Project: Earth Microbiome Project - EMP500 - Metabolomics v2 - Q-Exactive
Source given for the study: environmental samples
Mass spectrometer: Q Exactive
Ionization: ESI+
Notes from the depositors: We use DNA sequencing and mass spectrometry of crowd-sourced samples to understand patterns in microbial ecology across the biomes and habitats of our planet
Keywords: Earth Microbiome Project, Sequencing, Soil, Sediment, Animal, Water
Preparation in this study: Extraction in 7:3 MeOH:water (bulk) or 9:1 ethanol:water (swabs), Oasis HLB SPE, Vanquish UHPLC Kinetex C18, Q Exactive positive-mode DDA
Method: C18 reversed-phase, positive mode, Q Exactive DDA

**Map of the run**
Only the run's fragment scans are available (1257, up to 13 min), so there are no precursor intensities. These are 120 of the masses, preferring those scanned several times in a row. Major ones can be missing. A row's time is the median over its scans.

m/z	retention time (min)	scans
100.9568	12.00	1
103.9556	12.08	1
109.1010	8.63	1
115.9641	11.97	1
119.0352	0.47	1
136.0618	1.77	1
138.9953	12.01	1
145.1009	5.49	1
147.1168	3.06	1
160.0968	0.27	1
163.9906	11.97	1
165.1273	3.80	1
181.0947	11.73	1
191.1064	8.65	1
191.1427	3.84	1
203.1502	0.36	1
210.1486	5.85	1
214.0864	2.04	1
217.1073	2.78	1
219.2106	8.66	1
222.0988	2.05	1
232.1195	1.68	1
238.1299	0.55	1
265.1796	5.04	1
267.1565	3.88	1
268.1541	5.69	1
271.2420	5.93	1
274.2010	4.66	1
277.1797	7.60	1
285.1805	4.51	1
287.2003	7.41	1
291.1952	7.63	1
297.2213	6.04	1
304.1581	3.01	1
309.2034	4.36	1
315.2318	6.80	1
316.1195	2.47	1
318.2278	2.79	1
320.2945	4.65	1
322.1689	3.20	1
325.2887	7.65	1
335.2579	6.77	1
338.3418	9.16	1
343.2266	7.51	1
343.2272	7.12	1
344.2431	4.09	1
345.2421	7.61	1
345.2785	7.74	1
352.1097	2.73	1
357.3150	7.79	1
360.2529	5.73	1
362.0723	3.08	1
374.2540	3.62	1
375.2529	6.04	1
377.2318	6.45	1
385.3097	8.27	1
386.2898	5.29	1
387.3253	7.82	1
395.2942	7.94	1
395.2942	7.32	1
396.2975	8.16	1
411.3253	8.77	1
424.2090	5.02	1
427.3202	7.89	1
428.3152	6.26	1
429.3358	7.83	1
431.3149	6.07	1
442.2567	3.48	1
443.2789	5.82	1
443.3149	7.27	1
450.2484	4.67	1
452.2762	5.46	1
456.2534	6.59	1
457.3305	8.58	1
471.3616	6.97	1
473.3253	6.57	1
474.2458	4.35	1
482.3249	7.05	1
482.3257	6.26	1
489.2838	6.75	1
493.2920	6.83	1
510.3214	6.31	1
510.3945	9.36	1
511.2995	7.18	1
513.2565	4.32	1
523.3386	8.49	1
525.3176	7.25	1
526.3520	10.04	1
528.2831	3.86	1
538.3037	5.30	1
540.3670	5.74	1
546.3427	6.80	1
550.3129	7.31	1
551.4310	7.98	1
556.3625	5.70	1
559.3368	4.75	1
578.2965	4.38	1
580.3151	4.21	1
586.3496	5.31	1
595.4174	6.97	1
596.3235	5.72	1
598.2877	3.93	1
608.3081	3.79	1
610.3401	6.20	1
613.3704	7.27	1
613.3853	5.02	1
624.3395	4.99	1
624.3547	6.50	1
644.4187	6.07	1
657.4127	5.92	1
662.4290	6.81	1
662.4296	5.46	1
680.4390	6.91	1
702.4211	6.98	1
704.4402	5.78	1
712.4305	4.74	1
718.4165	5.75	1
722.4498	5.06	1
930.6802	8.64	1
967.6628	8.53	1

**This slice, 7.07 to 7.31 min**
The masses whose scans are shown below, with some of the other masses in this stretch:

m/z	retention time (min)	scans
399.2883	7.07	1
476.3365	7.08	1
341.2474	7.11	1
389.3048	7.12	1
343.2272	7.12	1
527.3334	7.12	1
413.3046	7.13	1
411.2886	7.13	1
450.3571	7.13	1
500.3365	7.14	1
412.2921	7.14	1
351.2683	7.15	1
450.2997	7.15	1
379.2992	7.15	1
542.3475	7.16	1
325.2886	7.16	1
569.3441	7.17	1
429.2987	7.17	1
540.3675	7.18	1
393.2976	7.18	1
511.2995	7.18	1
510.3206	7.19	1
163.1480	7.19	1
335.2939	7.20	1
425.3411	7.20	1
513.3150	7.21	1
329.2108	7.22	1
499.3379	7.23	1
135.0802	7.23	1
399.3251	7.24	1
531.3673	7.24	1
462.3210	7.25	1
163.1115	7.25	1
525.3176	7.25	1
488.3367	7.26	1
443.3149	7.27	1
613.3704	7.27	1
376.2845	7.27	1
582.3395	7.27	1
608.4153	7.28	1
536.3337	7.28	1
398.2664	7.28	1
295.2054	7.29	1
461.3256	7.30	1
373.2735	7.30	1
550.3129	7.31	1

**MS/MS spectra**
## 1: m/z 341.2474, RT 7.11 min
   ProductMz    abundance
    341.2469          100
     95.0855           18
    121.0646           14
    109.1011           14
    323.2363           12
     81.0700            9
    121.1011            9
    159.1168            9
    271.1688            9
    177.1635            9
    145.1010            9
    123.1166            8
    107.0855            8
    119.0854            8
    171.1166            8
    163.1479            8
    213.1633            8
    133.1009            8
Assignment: The ion is C23H33O2+. Confidence 1.00.
Assigned peaks: m/z 81.0700 C6H9+; m/z 95.0855 C7H11+; m/z 107.0855 C8H11+; m/z 109.1011 C8H13+; m/z 119.0854 C9H11+; m/z 121.0646 C8H9O+; m/z 145.1010 C11H13+; m/z 159.1168 C12H15+; m/z 163.1479 C12H19+; m/z 171.1166 C13H15+; m/z 177.1635 C13H21+; m/z 213.1633 C16H21+; m/z 271.1688 C18H23O2+; m/z 323.2363 C23H31O+; m/z 341.2469 C23H33O2+ (precursor)

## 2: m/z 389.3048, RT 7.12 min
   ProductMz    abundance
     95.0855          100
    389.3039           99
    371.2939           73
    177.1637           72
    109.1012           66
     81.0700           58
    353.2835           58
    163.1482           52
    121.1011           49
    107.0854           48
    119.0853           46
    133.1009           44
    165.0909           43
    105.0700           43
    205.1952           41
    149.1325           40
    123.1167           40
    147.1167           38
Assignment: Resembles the [M+H]+ spectrum of Alpha-Boswellic acid (CC1(C)CCC2(C)CCC3(C)C(=CCC4C5(C)CCC(O)C(C)(C(=O)O)C5CCC43C)C2C1, m/z 457.3676); the precursor differs by -C5H8. Formula C25H40O3, [M+H]+. The formula is firmer than the structure.
Assigned peaks: m/z 81.0700 C6H9+; m/z 95.0855 C7H11+; m/z 105.0700 C8H9+; m/z 107.0854 C8H11+; m/z 109.1012 C8H13+; m/z 119.0853 C9H11+; m/z 147.1167 C11H15+; m/z 149.1325 C11H17+; m/z 163.1482 C12H19+; m/z 165.0909 C10H13O2+; m/z 177.1637 C13H21+; m/z 205.1952 C15H25+; m/z 371.2939 C25H39O2+; m/z 389.3039 C25H41O3+ (precursor)

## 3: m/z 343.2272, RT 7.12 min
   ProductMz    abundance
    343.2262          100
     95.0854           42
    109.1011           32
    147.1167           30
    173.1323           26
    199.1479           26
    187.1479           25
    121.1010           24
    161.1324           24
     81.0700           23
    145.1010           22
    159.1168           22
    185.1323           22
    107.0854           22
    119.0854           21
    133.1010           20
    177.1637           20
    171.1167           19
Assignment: The ion is C22H31O3+. Confidence 0.99.
Assigned peaks: m/z 81.0700 C6H9+; m/z 95.0854 C7H11+; m/z 107.0854 C8H11+; m/z 109.1011 C8H13+; m/z 119.0854 C9H11+; m/z 145.1010 C11H13+; m/z 147.1167 C11H15+; m/z 159.1168 C12H15+; m/z 161.1324 C12H17+; m/z 171.1167 C13H15+; m/z 173.1323 C13H17+; m/z 177.1637 C13H21+; m/z 185.1323 C14H17+; m/z 187.1479 C14H19+; m/z 199.1479 C15H19+; m/z 343.2262 C22H31O3+ (precursor)

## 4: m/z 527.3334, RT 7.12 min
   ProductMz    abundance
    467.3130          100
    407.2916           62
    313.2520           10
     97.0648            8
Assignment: Ion C30H48NaO6+, likely [M+Na]+ of C30H48O6; structure open. Confidence 0.96.
Ranked candidates for C30H48O6 [M+Na]+: CC(=O)OCCCC(C)C1CCC2C3CC(OC(C)=O)C4CC(OC(C)=O)CCC4(C)C3CCC12C, p=0.15; CCOC(=O)CCC(C)C1CCC2C3CC(OC(C)=O)C4CC(OC(C)=O)CCC4(C)C3CCC12C, p=0.12; CCOC(=O)CCC(C)C1CCC2C3C(OC(C)=O)CC4CC(OC(C)=O)CCC4(C)C3CCC12C, p=0.04; something else, p=0.69
Assigned peaks: m/z 97.0648 C6H9O+; m/z 313.2520 C22H33O+; m/z 407.2916 C26H40NaO2+; m/z 467.3130 C28H44NaO4+

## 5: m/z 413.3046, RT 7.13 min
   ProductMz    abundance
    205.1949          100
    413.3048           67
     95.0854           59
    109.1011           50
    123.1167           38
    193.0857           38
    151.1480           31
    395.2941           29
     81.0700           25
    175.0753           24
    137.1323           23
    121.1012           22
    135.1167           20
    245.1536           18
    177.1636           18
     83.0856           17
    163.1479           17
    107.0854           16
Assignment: The ion is C27H41O3+. Confidence 1.00.
Assigned peaks: m/z 81.0700 C6H9+; m/z 83.0856 C6H11+; m/z 95.0854 C7H11+; m/z 107.0854 C8H11+; m/z 109.1011 C8H13+; m/z 137.1323 C10H17+; m/z 151.1480 C11H19+; m/z 163.1479 C12H19+; m/z 175.0753 C11H11O2+; m/z 177.1636 C13H21+; m/z 193.0857 C11H13O3+; m/z 205.1949 C15H25+; m/z 245.1536 C16H21O2+; m/z 395.2941 C27H39O2+; m/z 413.3048 C27H41O3+ (precursor)

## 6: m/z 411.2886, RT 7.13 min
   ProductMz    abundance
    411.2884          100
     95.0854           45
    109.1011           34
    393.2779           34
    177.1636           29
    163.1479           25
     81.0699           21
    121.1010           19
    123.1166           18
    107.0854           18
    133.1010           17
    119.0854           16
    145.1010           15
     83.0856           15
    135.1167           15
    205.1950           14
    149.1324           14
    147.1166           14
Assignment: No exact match. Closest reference: enoxolone, CC1(C(=O)O)CCC2(C)CCC3(C)C(=CC(=O)C4C5(C)CCC(O)C(C)(C)C5CCC43C)C2C1 ([M+H-H2O]+ 453.3363), shifted by -42.0470 (-C3H6). That gives C27H39O3+. Treat the relationship as a lead only.
Assigned peaks: m/z 81.0699 C6H9+; m/z 83.0856 C6H11+; m/z 95.0854 C7H11+; m/z 107.0854 C8H11+; m/z 109.1011 C8H13+; m/z 119.0854 C9H11+; m/z 145.1010 C11H13+; m/z 147.1166 C11H15+; m/z 149.1324 C11H17+; m/z 163.1479 C12H19+; m/z 393.2779 C27H37O2+; m/z 411.2884 C27H39O3+ (precursor)

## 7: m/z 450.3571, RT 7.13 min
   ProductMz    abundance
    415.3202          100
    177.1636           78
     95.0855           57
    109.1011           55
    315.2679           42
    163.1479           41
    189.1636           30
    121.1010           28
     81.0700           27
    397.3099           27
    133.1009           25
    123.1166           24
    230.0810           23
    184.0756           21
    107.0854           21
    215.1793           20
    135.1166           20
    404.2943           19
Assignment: The ion is C27H48NO4+. Confidence 1.00.
Assigned peaks: m/z 81.0700 C6H9+; m/z 95.0855 C7H11+; m/z 107.0854 C8H11+; m/z 109.1011 C8H13+; m/z 163.1479 C12H19+; m/z 177.1636 C13H21+; m/z 184.0756 C12H10NO+; m/z 189.1636 C14H21+; m/z 215.1793 C16H23+; m/z 315.2679 C22H35O+; m/z 397.3099 C27H41O2+; m/z 415.3202 C27H43O3+

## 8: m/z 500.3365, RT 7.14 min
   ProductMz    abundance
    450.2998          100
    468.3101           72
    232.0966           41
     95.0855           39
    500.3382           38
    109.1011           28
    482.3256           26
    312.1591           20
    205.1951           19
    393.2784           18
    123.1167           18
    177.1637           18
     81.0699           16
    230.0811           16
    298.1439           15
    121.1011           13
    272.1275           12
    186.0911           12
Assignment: The ion is C30H46NO5+. Confidence 0.99.
Assigned peaks: m/z 81.0699 C6H9+; m/z 95.0855 C7H11+; m/z 109.1011 C8H13+; m/z 177.1637 C13H21+; m/z 186.0911 C12H12NO+; m/z 205.1951 C15H25+; m/z 230.0811 C13H12NO3+; m/z 232.0966 C13H14NO3+; m/z 272.1275 C16H18NO3+; m/z 298.1439 C18H20NO3+; m/z 312.1591 C19H22NO3+; m/z 393.2784 C27H37O2+; m/z 450.2998 C29H40NO3+; m/z 468.3101 C29H42NO4+; m/z 482.3256 C30H44NO4+; m/z 500.3382 C30H46NO5+ (precursor)

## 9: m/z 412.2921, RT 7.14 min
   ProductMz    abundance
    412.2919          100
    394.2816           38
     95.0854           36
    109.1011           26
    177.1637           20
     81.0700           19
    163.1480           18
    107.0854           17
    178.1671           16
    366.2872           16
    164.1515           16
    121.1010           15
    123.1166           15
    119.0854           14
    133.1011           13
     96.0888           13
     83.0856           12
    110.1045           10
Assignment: The ion is C27H39O3+. Confidence 0.98. Likely class: Prenol lipids. What was isolated is the M+1 isotope of that ion.

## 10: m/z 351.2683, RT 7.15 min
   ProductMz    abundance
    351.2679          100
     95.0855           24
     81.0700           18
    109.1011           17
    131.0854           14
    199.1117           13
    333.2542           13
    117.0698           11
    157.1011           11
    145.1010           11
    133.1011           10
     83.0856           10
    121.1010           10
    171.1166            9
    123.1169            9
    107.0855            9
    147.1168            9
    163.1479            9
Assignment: The ion is C25H35O+. Confidence 0.97.
Assigned peaks: m/z 81.0700 C6H9+; m/z 83.0856 C6H11+; m/z 95.0855 C7H11+; m/z 107.0855 C8H11+; m/z 109.1011 C8H13+; m/z 117.0698 C9H9+; m/z 131.0854 C10H11+; m/z 145.1010 C11H13+; m/z 147.1168 C11H15+; m/z 157.1011 C12H13+; m/z 163.1479 C12H19+; m/z 171.1166 C13H15+; m/z 199.1117 C14H15O+; m/z 351.2679 C25H35O+ (precursor)

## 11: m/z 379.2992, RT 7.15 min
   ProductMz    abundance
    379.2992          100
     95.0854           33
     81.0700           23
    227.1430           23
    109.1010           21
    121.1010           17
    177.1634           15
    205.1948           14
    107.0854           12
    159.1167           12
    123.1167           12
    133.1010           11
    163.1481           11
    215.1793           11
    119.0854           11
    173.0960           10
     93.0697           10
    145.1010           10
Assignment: Best ion formula, uncertain: C27H39O+. Confidence 0.86.
Assigned peaks: m/z 81.0700 C6H9+; m/z 93.0697 C7H9+; m/z 95.0854 C7H11+; m/z 107.0854 C8H11+; m/z 109.1010 C8H13+; m/z 119.0854 C9H11+; m/z 145.1010 C11H13+; m/z 159.1167 C12H15+; m/z 163.1481 C12H19+; m/z 173.0960 C12H13O+; m/z 177.1634 C13H21+; m/z 205.1948 C15H25+; m/z 215.1793 C16H23+; m/z 227.1430 C16H19O+; m/z 379.2992 C27H39O+ (precursor)

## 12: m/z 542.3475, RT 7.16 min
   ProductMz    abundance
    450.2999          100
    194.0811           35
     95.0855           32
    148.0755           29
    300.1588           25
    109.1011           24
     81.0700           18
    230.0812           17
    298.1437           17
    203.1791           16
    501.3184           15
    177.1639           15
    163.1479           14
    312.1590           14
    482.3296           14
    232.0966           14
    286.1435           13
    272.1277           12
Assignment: Ion C32H48NO6+, likely [M+H]+ of C32H47NO6; structure open. Confidence 0.94.
Assigned peaks: m/z 81.0700 C6H9+; m/z 95.0855 C7H11+; m/z 109.1011 C8H13+; m/z 148.0755 C9H10NO+; m/z 163.1479 C12H19+; m/z 177.1639 C13H21+; m/z 194.0811 C10H12NO3+; m/z 203.1791 C15H23+; m/z 230.0812 C13H12NO3+; m/z 232.0966 C13H14NO3+; m/z 272.1277 C16H18NO3+; m/z 286.1435 C17H20NO3+; m/z 298.1437 C18H20NO3+; m/z 300.1588 C18H22NO3+; m/z 312.1590 C19H22NO3+; m/z 450.2999 C29H40NO3+

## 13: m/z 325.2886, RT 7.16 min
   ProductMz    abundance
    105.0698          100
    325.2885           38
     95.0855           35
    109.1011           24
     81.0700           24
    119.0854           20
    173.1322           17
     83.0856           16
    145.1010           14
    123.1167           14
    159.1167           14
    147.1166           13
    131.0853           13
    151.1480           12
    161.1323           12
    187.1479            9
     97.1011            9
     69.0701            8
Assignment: The ion is C24H37+. Confidence 0.94.
Assigned peaks: m/z 69.0701 C5H9+; m/z 81.0700 C6H9+; m/z 83.0856 C6H11+; m/z 95.0855 C7H11+; m/z 97.1011 C7H13+; m/z 105.0698 C8H9+; m/z 109.1011 C8H13+; m/z 119.0854 C9H11+; m/z 131.0853 C10H11+; m/z 145.1010 C11H13+; m/z 147.1166 C11H15+; m/z 151.1480 C11H19+; m/z 159.1167 C12H15+; m/z 161.1323 C12H17+; m/z 173.1322 C13H17+; m/z 187.1479 C14H19+; m/z 325.2885 C24H37+ (precursor)

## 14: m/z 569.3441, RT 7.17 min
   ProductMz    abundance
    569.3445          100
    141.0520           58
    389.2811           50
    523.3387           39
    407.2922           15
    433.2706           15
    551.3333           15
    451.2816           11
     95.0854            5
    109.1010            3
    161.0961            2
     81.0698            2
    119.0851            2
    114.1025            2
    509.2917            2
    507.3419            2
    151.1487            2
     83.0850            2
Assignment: Ion C32H50NaO7+, likely [M+Na]+ of C32H50O7; structure open. Confidence 0.99.
Assigned peaks: m/z 81.0698 C6H9+; m/z 95.0854 C7H11+; m/z 109.1010 C8H13+; m/z 119.0851 C9H11+; m/z 141.0520 C5H10NaO3+; m/z 161.0961 C11H13O+; m/z 389.2811 C26H38NaO+; m/z 407.2922 C26H40NaO2+; m/z 433.2706 C27H38NaO3+; m/z 451.2816 C27H40NaO4+; m/z 523.3387 C31H48NaO5+; m/z 551.3333 C32H48NaO6+; m/z 569.3445 C32H50NaO7+ (precursor)

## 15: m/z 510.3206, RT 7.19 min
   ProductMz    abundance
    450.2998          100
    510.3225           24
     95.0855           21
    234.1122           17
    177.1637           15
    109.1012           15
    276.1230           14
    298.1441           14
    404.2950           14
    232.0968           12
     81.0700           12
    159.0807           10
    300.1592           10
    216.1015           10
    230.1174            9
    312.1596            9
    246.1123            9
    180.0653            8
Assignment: The ion is C31H44NO5+. Confidence 0.99.
Assigned peaks: m/z 81.0700 C6H9+; m/z 95.0855 C7H11+; m/z 109.1012 C8H13+; m/z 159.0807 C11H11O+; m/z 177.1637 C13H21+; m/z 180.0653 C9H10NO3+; m/z 216.1015 C13H14NO2+; m/z 230.1174 C14H16NO2+; m/z 232.0968 C13H14NO3+; m/z 234.1122 C13H16NO3+; m/z 246.1123 C14H16NO3+; m/z 276.1230 C15H18NO4+; m/z 298.1441 C18H20NO3+; m/z 300.1592 C18H22NO3+; m/z 312.1596 C19H22NO3+; m/z 404.2950 C28H38NO+; m/z 450.2998 C29H40NO3+; m/z 510.3225 C31H44NO5+ (precursor)

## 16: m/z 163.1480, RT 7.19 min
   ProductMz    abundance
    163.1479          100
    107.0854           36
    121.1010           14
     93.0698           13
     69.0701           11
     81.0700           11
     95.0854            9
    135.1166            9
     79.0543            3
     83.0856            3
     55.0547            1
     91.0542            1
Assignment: The ion is C12H19+. Confidence 1.00.
Assigned peaks: m/z 55.0547 C4H7+; m/z 69.0701 C5H9+; m/z 79.0543 C6H7+; m/z 81.0700 C6H9+; m/z 83.0856 C6H11+; m/z 91.0542 C7H7+; m/z 93.0698 C7H9+; m/z 95.0854 C7H11+; m/z 107.0854 C8H11+; m/z 163.1479 C12H19+ (precursor)

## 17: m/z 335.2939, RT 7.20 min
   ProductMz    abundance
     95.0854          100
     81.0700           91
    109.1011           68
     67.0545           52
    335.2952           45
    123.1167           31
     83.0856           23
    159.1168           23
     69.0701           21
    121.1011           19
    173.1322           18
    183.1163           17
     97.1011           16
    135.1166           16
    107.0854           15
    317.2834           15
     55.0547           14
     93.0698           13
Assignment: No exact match. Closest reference: FA 18:2;O ([M+H-H2O]+ 279.2319), shifted by +56.0626 (+C4H8). That gives C22H39O2+. Reads as C4H8 more (longer chain). The link is tentative.
Assigned peaks: m/z 55.0547 C4H7+; m/z 67.0545 C5H7+; m/z 69.0701 C5H9+; m/z 81.0700 C6H9+; m/z 83.0856 C6H11+; m/z 93.0698 C7H9+; m/z 95.0854 C7H11+; m/z 97.1011 C7H13+; m/z 107.0854 C8H11+; m/z 109.1011 C8H13+; m/z 159.1168 C12H15+; m/z 173.1322 C13H17+; m/z 317.2834 C22H37O+; m/z 335.2952 C22H39O2+ (precursor)

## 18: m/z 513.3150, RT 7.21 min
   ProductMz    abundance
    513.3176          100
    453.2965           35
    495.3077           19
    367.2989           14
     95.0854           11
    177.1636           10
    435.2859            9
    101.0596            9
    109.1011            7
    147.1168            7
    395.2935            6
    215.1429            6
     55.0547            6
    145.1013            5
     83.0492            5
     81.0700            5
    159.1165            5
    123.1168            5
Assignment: Ion C29H46NaO6+, likely [M+Na]+ of C29H46O6; structure open. Confidence 0.92.
Assigned peaks: m/z 55.0547 C4H7+; m/z 81.0700 C6H9+; m/z 83.0492 C5H7O+; m/z 95.0854 C7H11+; m/z 101.0596 C5H9O2+; m/z 109.1011 C8H13+; m/z 145.1013 C11H13+; m/z 147.1168 C11H15+; m/z 159.1165 C12H15+; m/z 177.1636 C13H21+; m/z 215.1429 C15H19O+; m/z 367.2989 C26H39O+; m/z 435.2859 C27H40NaO3+; m/z 453.2965 C27H42NaO4+; m/z 495.3077 C29H44NaO5+; m/z 513.3176 C29H46NaO6+ (precursor)

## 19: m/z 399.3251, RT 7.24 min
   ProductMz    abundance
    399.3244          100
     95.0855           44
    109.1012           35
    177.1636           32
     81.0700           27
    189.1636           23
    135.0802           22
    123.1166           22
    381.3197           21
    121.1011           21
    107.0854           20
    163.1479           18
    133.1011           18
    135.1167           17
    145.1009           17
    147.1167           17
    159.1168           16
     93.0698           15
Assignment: Best ion formula, uncertain: C27H43O2+. Confidence 0.84.
Assigned peaks: m/z 81.0700 C6H9+; m/z 93.0698 C7H9+; m/z 95.0855 C7H11+; m/z 107.0854 C8H11+; m/z 109.1012 C8H13+; m/z 135.0802 C9H11O+; m/z 145.1009 C11H13+; m/z 147.1167 C11H15+; m/z 159.1168 C12H15+; m/z 163.1479 C12H19+; m/z 177.1636 C13H21+; m/z 189.1636 C14H21+; m/z 399.3244 C27H43O2+ (precursor)

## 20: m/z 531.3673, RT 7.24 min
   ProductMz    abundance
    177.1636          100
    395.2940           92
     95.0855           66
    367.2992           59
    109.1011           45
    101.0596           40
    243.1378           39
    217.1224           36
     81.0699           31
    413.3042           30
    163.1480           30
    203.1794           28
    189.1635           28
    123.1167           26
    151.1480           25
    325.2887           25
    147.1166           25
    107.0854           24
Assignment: The ion is C32H51O6+. Confidence 0.99.
Assigned peaks: m/z 81.0699 C6H9+; m/z 95.0855 C7H11+; m/z 101.0596 C5H9O2+; m/z 107.0854 C8H11+; m/z 109.1011 C8H13+; m/z 147.1166 C11H15+; m/z 151.1480 C11H19+; m/z 163.1480 C12H19+; m/z 177.1636 C13H21+; m/z 189.1635 C14H21+; m/z 203.1794 C15H23+; m/z 217.1224 C14H17O2+; m/z 243.1378 C16H19O2+; m/z 325.2887 C24H37+; m/z 367.2992 C26H39O+; m/z 395.2940 C27H39O2+; m/z 413.3042 C27H41O3+

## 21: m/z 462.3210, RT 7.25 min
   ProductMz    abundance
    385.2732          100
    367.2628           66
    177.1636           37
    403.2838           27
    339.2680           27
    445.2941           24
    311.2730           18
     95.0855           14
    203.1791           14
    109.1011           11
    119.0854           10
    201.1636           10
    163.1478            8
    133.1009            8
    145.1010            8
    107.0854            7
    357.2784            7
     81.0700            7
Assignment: Ion C27H44NO5+, likely [M+NH4]+ of C27H40O5; structure open. Confidence 0.99.
Assigned peaks: m/z 81.0700 C6H9+; m/z 95.0855 C7H11+; m/z 107.0854 C8H11+; m/z 109.1011 C8H13+; m/z 119.0854 C9H11+; m/z 145.1010 C11H13+; m/z 163.1478 C12H19+; m/z 177.1636 C13H21+; m/z 201.1636 C15H21+; m/z 203.1791 C15H23+; m/z 311.2730 C23H35+; m/z 339.2680 C24H35O+; m/z 357.2784 C24H37O2+; m/z 367.2628 C25H35O2+; m/z 385.2732 C25H37O3+; m/z 403.2838 C25H39O4+; m/z 445.2941 C27H41O5+

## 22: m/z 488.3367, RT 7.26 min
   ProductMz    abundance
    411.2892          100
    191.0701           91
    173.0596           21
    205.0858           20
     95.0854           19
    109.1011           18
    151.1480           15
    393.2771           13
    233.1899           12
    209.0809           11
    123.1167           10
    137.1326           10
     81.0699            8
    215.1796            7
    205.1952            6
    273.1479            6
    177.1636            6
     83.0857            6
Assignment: The ion is C29H46NO5+. Confidence 0.99. Likely class: Prenol lipids.
Assigned peaks: m/z 81.0699 C6H9+; m/z 83.0857 C6H11+; m/z 95.0854 C7H11+; m/z 109.1011 C8H13+; m/z 137.1326 C10H17+; m/z 151.1480 C11H19+; m/z 173.0596 C11H9O2+; m/z 177.1636 C13H21+; m/z 191.0701 C11H11O3+; m/z 205.0858 C12H13O3+; m/z 205.1952 C15H25+; m/z 209.0809 C11H13O4+; m/z 215.1796 C16H23+; m/z 233.1899 C16H25O+; m/z 273.1479 C17H21O3+; m/z 393.2771 C27H37O2+; m/z 411.2892 C27H39O3+

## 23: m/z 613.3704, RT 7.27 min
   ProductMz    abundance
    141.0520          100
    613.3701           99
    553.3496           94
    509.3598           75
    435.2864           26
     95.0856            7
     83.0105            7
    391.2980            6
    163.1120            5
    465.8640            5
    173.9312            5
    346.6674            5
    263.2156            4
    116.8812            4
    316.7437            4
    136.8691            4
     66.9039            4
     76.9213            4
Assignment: Ion C34H54NaO8+, likely [M+Na]+ of C34H54O8; structure open. Confidence 0.99.
Assigned peaks: m/z 83.0105 C2H4NaO2+; m/z 95.0856 C7H11+; m/z 141.0520 C5H10NaO3+; m/z 163.1120 C11H15O+; m/z 435.2864 C27H40NaO3+; m/z 509.3598 C31H50NaO4+; m/z 553.3496 C32H50NaO6+; m/z 613.3701 C34H54NaO8+ (precursor)

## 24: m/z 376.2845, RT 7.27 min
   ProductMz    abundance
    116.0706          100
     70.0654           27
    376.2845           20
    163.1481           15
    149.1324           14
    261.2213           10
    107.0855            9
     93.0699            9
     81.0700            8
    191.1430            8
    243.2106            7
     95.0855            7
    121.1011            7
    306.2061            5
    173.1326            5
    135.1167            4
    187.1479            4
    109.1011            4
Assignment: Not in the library, but it fragments like FA 18:3 amide of norvaline offset by -2.0157 = -H2. So [M+H]+ of C23H37NO3. Probably two fewer hydrogens (one more ring or double bond); the site is not known. The formula is firmer than the structure.
Assigned peaks: m/z 70.0654 C4H8N+; m/z 81.0700 C6H9+; m/z 93.0699 C7H9+; m/z 95.0855 C7H11+; m/z 107.0855 C8H11+; m/z 109.1011 C8H13+; m/z 116.0706 C5H10NO2+; m/z 149.1324 C11H17+; m/z 163.1481 C12H19+; m/z 173.1326 C13H17+; m/z 187.1479 C14H19+; m/z 243.2106 C18H27+; m/z 261.2213 C18H29O+; m/z 376.2845 C23H38NO3+ (precursor)

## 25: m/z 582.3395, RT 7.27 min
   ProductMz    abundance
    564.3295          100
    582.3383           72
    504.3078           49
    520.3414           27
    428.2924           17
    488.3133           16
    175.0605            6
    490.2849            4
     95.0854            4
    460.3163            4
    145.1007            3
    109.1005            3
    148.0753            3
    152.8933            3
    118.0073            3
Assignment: Precursor loses H2O to 564.3295. Ranked ion formulas (unconfirmed): C32H49NNaO7+ 0.90. Top candidate: [M+Na]+ of C32H49NO7. Assuming C32H49NNaO7+: fragment formulas: 564.3295 C32H47NNaO6+, 520.3414 C31H47NNaO4+, 504.3078 C30H43NNaO4+, 488.3133 C30H43NNaO3+, 428.2924 C28H39NNaO+, 175.0605 C7H11O5+. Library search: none.

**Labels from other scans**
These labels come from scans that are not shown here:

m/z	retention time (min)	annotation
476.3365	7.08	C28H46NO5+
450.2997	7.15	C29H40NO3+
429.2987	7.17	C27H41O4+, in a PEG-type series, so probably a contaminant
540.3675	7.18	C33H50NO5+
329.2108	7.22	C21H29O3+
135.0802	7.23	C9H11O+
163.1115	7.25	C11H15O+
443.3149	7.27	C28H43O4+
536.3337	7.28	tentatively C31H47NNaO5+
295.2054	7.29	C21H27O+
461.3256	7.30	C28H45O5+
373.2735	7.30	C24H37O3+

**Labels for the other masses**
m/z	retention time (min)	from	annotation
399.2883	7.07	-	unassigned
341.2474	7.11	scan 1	C23H33O2+, in a PEG-type series, so probably a contaminant
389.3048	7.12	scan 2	probably C25H40O3 [M+H]+
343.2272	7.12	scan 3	C22H31O3+
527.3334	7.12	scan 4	probably C30H48O6 [M+Na]+
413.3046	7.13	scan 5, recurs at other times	C27H41O3+ (perhaps background, or a peak's tail)
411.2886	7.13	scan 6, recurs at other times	C27H39O3+ (perhaps background, or a peak's tail)
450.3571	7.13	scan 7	C27H48NO4+
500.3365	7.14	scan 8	C30H46NO5+
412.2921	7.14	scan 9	perhaps an isotope peak of C27H39O3+
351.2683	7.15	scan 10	C25H35O+
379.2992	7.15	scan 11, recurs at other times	tentatively C27H39O+ (perhaps background, or a peak's tail)
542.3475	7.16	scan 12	probably C32H47NO6 [M+H]+
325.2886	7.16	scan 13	C24H37+
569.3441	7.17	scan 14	probably C32H50O7 [M+Na]+
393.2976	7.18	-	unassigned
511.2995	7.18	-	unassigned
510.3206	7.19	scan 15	C31H44NO5+
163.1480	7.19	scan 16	C12H19+
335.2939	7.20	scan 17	C22H39O2+
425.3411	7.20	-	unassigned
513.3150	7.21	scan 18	probably C29H46O6 [M+Na]+
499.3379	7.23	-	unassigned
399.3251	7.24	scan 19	tentatively C27H43O2+
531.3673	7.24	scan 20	C32H51O6+
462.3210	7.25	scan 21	probably C27H40O5 [M+NH4]+
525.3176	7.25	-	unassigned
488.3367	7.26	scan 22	C29H46NO5+
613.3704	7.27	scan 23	probably C34H54O8 [M+Na]+
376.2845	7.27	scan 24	probably C23H37NO3 [M+H]+
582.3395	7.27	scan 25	unassigned
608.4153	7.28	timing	probably [M+NH4]+ of the molecule that gives 613.3704 (C34H54O8)
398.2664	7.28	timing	probably [M+Na]+ of the molecule that gives 376.2845 (C23H37NO3)
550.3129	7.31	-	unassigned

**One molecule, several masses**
- At 7.27 min, 2 masses probably come from one molecule, C34H54O8: 613.3704 [M+Na]+ and 608.4153 [M+NH4]+.
- At 7.27 min, 2 masses probably come from one molecule, C23H37NO3: 376.2845 [M+H]+ and 398.2664 [M+Na]+.